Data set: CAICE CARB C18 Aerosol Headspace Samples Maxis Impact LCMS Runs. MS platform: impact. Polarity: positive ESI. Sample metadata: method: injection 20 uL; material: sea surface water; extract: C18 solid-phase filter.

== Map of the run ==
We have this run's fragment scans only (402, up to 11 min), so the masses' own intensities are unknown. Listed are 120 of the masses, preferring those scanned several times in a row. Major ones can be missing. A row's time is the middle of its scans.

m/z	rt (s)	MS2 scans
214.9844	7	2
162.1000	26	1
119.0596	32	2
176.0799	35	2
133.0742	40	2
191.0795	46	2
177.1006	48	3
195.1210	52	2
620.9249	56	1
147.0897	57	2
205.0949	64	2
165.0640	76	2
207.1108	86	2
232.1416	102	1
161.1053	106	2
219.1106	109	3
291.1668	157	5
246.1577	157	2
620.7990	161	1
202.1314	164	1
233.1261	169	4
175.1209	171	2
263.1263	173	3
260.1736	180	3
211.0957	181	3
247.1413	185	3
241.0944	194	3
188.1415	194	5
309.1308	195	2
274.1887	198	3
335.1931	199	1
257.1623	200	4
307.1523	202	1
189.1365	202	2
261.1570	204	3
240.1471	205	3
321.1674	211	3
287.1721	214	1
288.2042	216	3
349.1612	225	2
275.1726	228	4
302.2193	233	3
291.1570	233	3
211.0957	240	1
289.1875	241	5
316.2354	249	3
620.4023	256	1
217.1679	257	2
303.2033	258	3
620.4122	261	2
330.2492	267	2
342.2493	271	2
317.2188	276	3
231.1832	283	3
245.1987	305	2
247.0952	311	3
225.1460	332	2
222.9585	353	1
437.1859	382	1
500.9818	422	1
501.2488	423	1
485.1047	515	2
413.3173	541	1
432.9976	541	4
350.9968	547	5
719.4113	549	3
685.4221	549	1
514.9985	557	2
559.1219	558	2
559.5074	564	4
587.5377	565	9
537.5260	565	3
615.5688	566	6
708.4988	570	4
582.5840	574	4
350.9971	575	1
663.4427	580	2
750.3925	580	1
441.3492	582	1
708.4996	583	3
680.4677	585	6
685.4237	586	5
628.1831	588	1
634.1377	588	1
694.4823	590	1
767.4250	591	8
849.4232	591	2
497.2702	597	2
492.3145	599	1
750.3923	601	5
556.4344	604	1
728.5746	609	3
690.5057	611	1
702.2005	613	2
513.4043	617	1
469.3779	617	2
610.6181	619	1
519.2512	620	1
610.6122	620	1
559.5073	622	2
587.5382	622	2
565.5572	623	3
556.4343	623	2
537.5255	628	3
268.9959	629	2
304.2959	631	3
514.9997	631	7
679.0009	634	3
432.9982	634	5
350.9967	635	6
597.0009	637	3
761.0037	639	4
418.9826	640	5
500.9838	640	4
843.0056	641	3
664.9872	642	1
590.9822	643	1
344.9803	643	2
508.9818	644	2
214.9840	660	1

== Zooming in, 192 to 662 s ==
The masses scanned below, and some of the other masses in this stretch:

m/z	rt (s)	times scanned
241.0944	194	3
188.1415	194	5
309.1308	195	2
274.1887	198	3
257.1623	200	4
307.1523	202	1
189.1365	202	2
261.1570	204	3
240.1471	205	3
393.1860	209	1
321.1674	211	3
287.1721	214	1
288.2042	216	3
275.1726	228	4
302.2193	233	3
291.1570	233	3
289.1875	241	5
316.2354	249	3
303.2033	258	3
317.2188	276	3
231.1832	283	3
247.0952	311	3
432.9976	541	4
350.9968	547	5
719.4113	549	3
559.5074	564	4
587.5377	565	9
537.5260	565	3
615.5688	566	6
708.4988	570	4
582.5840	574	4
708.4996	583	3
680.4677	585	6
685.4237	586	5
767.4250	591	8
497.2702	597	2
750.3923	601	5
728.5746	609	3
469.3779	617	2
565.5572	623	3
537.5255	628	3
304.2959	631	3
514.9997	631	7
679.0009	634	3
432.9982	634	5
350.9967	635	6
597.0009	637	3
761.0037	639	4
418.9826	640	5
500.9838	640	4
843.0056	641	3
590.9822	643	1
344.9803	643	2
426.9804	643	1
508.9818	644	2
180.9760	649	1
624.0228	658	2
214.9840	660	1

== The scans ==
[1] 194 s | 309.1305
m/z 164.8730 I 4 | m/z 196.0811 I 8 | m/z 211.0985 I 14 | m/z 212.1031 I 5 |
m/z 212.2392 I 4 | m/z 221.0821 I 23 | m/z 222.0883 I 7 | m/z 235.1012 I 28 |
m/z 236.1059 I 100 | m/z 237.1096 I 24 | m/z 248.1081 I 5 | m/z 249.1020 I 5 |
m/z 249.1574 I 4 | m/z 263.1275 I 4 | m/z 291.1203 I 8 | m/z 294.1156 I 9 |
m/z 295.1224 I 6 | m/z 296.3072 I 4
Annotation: Reads as metal adduct ion. (p = 0.65)

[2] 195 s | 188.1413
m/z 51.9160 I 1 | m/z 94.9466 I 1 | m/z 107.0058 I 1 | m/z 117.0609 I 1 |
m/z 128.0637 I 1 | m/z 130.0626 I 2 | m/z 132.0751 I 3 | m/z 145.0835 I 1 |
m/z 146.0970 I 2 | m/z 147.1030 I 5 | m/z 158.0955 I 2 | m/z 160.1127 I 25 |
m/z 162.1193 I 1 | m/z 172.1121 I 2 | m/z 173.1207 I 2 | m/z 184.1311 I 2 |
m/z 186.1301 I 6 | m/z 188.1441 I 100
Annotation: Assigned ions: 172.1121 C12H14N+, 160.1127 C11H14N+, 158.0955 C11H12N+, 146.0970 C10H12N+. C13H18N+; most likely C13H17N as [M+H]+. No structure assigned. (p = 0.84).
Ranked candidates for C13H17N [M+H]+: 17% 7-methyl-1-azatricyclo[7.3.1.05,13]trideca-5,7,9(13)-triene, Cc1cc2c3c(c1)CCCN3CCC2; 13% 1,2,3,4,5,6,7,8-octahydroacridine, c1c2c(nc3c1CCCC3)CCCC2; 4% 9-methyl-2,3,5,6,7,8-hexahydro-1H-cyclopenta[b]quinoline, Cc1c2c(nc3c1CCC3)CCCC2; 66% something else

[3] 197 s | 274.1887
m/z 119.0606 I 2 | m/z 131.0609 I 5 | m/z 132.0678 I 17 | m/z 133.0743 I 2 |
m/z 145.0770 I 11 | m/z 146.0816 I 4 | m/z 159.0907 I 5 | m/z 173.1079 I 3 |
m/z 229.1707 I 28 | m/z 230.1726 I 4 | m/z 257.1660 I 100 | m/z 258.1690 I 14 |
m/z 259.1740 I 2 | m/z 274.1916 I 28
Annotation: Peaks explained: 257.1660 C16H21N2O+, 229.1707 C15H21N2+, 159.0907 C10H11N2+, 145.0770 C9H9N2+, 131.0609 C8H7N2+. Best ion formula, uncertain: C16H24N3O+. (p = 0.58).
Ranked candidates for C16H23N3O [M+H]+: 16% NC(=O)CCCCCCCCc1nc2ccccc2[nH]1 (in silico); 84% something else

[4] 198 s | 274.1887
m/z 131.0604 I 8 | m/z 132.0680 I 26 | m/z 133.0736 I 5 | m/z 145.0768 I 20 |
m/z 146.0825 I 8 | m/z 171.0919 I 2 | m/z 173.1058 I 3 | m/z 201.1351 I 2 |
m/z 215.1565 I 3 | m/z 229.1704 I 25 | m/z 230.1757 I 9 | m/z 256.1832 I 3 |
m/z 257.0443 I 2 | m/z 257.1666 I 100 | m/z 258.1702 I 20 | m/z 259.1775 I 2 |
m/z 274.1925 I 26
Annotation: Best ion formula, uncertain: C16H24N3O+. (p = 0.58).
Ranked candidates for C16H23N3O [M+H]+: 16% NC(=O)CCCCCCCCc1nc2ccccc2[nH]1 (in silico); 84% something else

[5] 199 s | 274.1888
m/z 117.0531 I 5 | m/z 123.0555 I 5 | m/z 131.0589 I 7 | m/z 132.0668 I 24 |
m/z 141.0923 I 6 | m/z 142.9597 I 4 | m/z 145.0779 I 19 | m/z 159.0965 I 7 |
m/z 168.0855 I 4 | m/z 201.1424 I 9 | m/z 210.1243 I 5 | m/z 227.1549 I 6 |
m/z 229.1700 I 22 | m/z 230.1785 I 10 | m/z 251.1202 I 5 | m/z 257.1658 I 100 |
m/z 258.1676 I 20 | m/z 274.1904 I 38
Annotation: Best ion formula, uncertain: C16H24N3O+. (p = 0.58).
Ranked candidates for C16H23N3O [M+H]+: 16% NC(=O)CCCCCCCCc1nc2ccccc2[nH]1 (in silico); 84% something else

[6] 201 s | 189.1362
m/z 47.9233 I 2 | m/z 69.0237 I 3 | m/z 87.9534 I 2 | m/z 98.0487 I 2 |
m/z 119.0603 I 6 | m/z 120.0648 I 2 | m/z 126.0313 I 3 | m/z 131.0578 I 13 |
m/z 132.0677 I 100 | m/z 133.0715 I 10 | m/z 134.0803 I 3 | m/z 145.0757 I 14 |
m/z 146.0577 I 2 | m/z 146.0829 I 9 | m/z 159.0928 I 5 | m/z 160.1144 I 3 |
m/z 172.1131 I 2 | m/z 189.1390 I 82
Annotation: [M+H]+ of C12H16N2; best candidate, uncertain: 2-pentyl-1H-benzimidazole, CCCCCc1nc2ccccc2[nH]1. This scan alone may not settle the call. (p = 0.58).
Ranked candidates for C12H16N2 [M+H]+: 58% 2-pentyl-1H-benzimidazole, CCCCCc1nc2ccccc2[nH]1; 5% 2-(3-methylbutyl)-1H-pyrrolo[2,3-b]pyridine, CC(C)CCc1cc2cccnc2[nH]1; 37% something else

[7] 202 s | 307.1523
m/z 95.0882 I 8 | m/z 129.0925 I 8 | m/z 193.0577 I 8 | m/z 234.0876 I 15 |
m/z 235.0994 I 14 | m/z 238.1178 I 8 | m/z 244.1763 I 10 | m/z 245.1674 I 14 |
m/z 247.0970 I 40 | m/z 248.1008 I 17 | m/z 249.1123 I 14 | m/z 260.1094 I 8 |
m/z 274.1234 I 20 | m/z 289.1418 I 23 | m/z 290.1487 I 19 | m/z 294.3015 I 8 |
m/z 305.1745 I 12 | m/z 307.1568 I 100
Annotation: Assigned product ions: 289.1418 C17H21O4+, 249.1123 C14H17O4+, 247.0970 C14H15O4+, 129.0925 C7H13O2+. Best ion formula, uncertain: C17H23O5+.

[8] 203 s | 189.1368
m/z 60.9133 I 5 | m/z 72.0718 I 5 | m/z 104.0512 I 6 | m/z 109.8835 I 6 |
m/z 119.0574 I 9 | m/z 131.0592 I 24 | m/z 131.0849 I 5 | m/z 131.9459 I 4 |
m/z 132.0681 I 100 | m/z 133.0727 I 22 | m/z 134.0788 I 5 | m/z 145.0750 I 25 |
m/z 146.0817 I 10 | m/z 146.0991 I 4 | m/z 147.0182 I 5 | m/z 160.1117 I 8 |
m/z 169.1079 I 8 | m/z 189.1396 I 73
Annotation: C12H17N2+; most likely C12H16N2 as [M+H]+. No structure assigned. This scan alone may not settle the call. (p = 0.93).
Ranked candidates for C12H16N2 [M+H]+: 27% 2-pentyl-1H-benzimidazole, CCCCCc1nc2ccccc2[nH]1; 5% 2-(3-methylbutyl)-1H-benzimidazole, CC(C)CCc1nc2ccccc2[nH]1; 68% something else

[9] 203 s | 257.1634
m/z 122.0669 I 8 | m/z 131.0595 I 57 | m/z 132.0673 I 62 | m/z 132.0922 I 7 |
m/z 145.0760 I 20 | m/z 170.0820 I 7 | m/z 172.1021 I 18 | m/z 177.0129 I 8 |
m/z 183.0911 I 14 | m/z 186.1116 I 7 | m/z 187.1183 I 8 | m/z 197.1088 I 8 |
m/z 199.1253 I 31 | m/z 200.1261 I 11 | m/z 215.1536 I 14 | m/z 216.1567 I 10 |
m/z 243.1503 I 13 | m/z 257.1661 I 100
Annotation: Best ion formula, uncertain: C16H21N2O+. (p = 0.59).
Ranked candidates for C16H20N2O [M+H]+: 11% 4-(2-cyclopentyl-3H-benzimidazol-5-yl)butan-2-one, CC(=O)CCc1ccc2nc(C3CCCC3)[nH]c2c1; 89% something else

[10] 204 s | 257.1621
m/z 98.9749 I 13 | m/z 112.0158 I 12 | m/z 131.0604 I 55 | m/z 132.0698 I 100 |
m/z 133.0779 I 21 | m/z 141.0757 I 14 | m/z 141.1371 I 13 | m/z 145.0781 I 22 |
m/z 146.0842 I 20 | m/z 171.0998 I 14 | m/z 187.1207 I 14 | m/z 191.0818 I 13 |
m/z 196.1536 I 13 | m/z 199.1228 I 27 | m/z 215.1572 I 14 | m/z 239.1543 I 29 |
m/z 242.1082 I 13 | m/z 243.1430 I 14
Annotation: C16H21N2O+; most likely C16H20N2O as [M+H]+. No structure assigned. This scan alone may not settle the call. (p = 0.92)

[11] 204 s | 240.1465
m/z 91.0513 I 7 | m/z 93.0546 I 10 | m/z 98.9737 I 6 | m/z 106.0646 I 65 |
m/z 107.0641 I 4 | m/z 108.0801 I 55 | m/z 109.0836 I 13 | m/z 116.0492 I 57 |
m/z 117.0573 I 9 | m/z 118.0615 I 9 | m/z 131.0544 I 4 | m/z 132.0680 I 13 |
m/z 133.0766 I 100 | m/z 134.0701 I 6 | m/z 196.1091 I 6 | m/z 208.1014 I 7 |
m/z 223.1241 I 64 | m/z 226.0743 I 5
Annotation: Likely Ditolylguanidine, Cc1ccccc1N=C(N)Nc1ccccc1C (C15H17N3, [M+H]+). This scan alone may not settle the call. (p = 0.88).
Ranked candidates for C15H17N3 [M+H]+: 88% Ditolylguanidine, Cc1ccccc1N=C(N)Nc1ccccc1C; 12% something else

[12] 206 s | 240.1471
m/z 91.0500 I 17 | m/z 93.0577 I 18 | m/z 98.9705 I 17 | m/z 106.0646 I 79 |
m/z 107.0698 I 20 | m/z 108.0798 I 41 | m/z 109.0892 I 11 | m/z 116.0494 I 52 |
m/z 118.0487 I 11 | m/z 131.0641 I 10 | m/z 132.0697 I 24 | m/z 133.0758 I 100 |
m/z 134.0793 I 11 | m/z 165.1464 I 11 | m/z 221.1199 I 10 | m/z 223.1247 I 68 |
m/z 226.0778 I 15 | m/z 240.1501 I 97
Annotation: Best structure, with high confidence: Ditolylguanidine, Cc1ccccc1N=C(N)Nc1ccccc1C (C15H17N3, [M+H]+). This scan alone may not settle the call. (p = 0.93).
Ranked candidates for C15H17N3 [M+H]+: 93% Ditolylguanidine, Cc1ccccc1N=C(N)Nc1ccccc1C; 7% something else

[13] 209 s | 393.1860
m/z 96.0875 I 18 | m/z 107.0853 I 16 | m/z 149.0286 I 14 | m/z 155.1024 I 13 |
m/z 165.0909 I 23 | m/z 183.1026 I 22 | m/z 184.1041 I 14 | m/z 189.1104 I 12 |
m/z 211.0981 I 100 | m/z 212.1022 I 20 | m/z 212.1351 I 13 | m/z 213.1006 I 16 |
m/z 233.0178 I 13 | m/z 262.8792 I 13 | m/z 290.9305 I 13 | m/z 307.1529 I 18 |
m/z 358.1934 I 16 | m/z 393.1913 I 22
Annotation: Best ion formula, uncertain: C21H29O7+. This scan alone may not settle the call. Much of the strong signal is not assigned to this ion.

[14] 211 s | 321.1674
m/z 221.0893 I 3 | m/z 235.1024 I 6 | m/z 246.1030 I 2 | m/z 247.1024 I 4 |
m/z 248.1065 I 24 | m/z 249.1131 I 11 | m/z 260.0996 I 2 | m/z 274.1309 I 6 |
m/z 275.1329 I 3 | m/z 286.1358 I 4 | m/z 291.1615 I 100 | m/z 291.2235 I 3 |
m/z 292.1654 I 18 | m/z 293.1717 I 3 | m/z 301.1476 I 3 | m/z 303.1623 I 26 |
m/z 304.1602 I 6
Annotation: Reads as metal adduct ion. (p = 0.63)

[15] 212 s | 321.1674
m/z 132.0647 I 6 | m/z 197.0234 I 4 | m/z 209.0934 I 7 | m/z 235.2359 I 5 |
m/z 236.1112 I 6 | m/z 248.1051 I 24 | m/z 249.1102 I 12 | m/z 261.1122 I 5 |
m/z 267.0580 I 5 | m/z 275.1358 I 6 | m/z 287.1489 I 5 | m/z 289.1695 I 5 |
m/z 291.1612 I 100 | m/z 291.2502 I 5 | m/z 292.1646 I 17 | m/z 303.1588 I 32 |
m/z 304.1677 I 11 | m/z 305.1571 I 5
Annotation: Reads as metal adduct ion. (p = 0.63)

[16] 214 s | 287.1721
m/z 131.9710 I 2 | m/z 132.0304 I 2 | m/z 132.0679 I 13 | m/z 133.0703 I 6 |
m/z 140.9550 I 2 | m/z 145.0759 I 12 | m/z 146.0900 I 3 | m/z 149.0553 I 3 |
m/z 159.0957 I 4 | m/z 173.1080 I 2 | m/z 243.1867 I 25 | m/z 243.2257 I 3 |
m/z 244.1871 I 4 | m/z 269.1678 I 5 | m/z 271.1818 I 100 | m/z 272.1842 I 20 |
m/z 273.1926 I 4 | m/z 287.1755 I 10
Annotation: Best ion formula, uncertain: C17H23N2O2+.

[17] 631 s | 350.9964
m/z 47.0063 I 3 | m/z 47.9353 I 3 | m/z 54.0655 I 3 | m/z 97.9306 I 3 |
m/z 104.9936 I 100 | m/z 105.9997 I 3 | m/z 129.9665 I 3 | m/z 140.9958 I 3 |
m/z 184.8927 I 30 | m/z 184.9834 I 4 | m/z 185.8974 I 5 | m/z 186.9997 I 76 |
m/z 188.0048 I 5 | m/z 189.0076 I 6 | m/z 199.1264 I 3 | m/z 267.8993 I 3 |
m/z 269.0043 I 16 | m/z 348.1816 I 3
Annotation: Reads as salt cluster ion (C8H12O8Na5+). This scan alone may not settle the call. (p = 0.81)

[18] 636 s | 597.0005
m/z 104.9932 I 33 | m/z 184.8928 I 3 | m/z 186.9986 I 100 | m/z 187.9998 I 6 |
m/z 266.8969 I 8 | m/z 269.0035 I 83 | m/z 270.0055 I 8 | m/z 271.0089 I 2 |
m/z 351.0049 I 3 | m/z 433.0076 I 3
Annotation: Reads as salt cluster ion (C14H21O14Na8+). This scan alone may not settle the call. (p = 0.59)

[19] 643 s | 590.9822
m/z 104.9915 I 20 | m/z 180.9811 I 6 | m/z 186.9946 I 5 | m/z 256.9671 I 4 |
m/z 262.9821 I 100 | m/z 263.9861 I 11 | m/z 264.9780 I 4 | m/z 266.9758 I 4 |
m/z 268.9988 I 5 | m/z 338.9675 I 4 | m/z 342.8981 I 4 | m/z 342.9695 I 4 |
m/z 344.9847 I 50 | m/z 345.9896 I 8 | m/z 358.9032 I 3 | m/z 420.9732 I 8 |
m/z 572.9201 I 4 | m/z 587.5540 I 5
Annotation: Reads as inorganic or metal-containing ion. This scan alone may not settle the call. (p = 0.68)

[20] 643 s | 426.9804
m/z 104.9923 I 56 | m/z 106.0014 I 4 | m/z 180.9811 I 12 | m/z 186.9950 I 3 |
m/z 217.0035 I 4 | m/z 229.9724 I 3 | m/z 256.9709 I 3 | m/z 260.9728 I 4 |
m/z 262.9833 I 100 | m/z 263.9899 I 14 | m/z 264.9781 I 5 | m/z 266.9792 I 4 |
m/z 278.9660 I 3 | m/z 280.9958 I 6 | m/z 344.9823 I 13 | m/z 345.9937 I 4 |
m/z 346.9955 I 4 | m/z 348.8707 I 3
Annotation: Reads as inorganic or metal-containing ion. (p = 0.80)

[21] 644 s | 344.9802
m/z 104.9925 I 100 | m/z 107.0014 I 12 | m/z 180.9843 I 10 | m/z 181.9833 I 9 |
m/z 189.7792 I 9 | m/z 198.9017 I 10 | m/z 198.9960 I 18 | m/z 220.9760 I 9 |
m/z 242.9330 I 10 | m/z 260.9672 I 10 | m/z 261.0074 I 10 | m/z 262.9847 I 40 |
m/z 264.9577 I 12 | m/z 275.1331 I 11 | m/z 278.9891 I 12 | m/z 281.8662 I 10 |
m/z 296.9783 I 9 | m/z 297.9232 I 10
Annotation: No confident match or formula.

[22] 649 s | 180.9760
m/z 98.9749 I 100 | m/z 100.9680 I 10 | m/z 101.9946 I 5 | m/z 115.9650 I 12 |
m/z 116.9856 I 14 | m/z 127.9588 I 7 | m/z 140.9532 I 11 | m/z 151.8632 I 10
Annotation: Reads as inorganic or metal-containing ion. This scan alone may not settle the call. (p = 0.66)

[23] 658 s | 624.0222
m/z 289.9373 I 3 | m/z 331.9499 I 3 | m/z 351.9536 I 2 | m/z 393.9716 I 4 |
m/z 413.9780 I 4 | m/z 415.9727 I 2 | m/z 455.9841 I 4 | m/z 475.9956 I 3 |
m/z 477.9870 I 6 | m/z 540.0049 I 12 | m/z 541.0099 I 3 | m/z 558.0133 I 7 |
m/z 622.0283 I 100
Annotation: Reads as inorganic or metal-containing ion. This scan alone may not settle the call. (p = 0.73)

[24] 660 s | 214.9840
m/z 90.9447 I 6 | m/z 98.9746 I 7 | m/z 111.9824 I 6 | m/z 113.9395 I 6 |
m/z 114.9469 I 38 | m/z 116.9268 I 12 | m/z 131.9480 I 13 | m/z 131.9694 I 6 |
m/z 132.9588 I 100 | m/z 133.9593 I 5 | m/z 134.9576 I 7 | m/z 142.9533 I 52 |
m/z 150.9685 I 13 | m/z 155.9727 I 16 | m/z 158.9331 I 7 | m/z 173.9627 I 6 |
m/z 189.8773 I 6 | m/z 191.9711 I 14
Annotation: Reads as inorganic or metal-containing ion. (p = 0.80)

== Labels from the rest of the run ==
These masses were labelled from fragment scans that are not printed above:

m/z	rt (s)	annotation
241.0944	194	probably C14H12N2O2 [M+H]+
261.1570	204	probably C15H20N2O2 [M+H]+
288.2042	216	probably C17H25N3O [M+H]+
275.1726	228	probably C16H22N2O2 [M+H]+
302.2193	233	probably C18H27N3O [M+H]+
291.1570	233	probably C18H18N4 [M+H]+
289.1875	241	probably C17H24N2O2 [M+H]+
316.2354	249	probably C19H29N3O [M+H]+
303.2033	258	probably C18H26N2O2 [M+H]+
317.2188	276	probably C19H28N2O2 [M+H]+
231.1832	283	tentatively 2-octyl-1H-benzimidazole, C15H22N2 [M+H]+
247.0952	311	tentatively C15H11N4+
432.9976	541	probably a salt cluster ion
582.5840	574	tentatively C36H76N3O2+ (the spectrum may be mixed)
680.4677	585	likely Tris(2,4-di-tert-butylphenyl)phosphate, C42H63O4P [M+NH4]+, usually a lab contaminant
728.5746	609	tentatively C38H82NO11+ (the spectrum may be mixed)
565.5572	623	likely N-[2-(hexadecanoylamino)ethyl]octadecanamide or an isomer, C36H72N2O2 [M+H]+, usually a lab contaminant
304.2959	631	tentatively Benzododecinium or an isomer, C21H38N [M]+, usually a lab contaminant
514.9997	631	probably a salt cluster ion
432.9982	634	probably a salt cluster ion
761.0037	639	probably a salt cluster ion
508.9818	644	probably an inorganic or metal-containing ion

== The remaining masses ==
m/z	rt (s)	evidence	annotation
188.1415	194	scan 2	probably C13H17N [M+H]+
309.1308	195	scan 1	probably a metal adduct ion
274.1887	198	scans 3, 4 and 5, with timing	probably [M+NH4]+ of the molecule that gives 257.1623 (C16H20N2O)
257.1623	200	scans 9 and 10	probably C16H20N2O [M+H]+
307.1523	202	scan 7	tentatively C17H23O5+
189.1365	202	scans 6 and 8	tentatively 2-pentyl-1H-benzimidazole, C12H16N2 [M+H]+
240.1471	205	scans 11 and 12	likely Ditolylguanidine, C15H17N3 [M+H]+, usually a lab contaminant
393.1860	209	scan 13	tentatively C21H29O7+ (the spectrum may be mixed)
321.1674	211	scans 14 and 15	probably a metal adduct ion
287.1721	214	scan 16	tentatively C17H23N2O2+
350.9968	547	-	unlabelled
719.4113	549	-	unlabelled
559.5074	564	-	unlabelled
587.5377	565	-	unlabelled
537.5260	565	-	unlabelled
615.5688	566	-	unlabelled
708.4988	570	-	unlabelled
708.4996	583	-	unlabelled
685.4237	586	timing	probably [M+Na]+ of the molecule that gives 680.4677 (likely Tris(2,4-di-tert-butylphenyl)phosphate), usually a lab contaminant
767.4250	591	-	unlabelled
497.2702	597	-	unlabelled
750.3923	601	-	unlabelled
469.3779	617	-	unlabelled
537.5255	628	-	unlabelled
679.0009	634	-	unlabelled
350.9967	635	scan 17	probably a salt cluster ion
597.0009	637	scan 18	probably a salt cluster ion
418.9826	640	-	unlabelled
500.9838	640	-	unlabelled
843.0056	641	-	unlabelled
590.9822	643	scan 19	probably an inorganic or metal-containing ion
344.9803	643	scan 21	unlabelled
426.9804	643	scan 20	probably an inorganic or metal-containing ion
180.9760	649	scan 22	probably an inorganic or metal-containing ion
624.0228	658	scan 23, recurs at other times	probably an inorganic or metal-containing ion (perhaps background, or a peak's tail)
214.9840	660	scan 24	probably an inorganic or metal-containing ion

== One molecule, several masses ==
- At 200 s, 2 masses probably come from one molecule, C16H20N2O: 257.1623 [M+H]+ and 274.1887 [M+NH4]+.
- At 585 s, 2 masses probably come from one molecule, likely Tris(2,4-di-tert-butylphenyl)phosphate (C42H63O4P), usually a lab contaminant: 680.4677 [M+NH4]+ and 685.4237 [M+Na]+.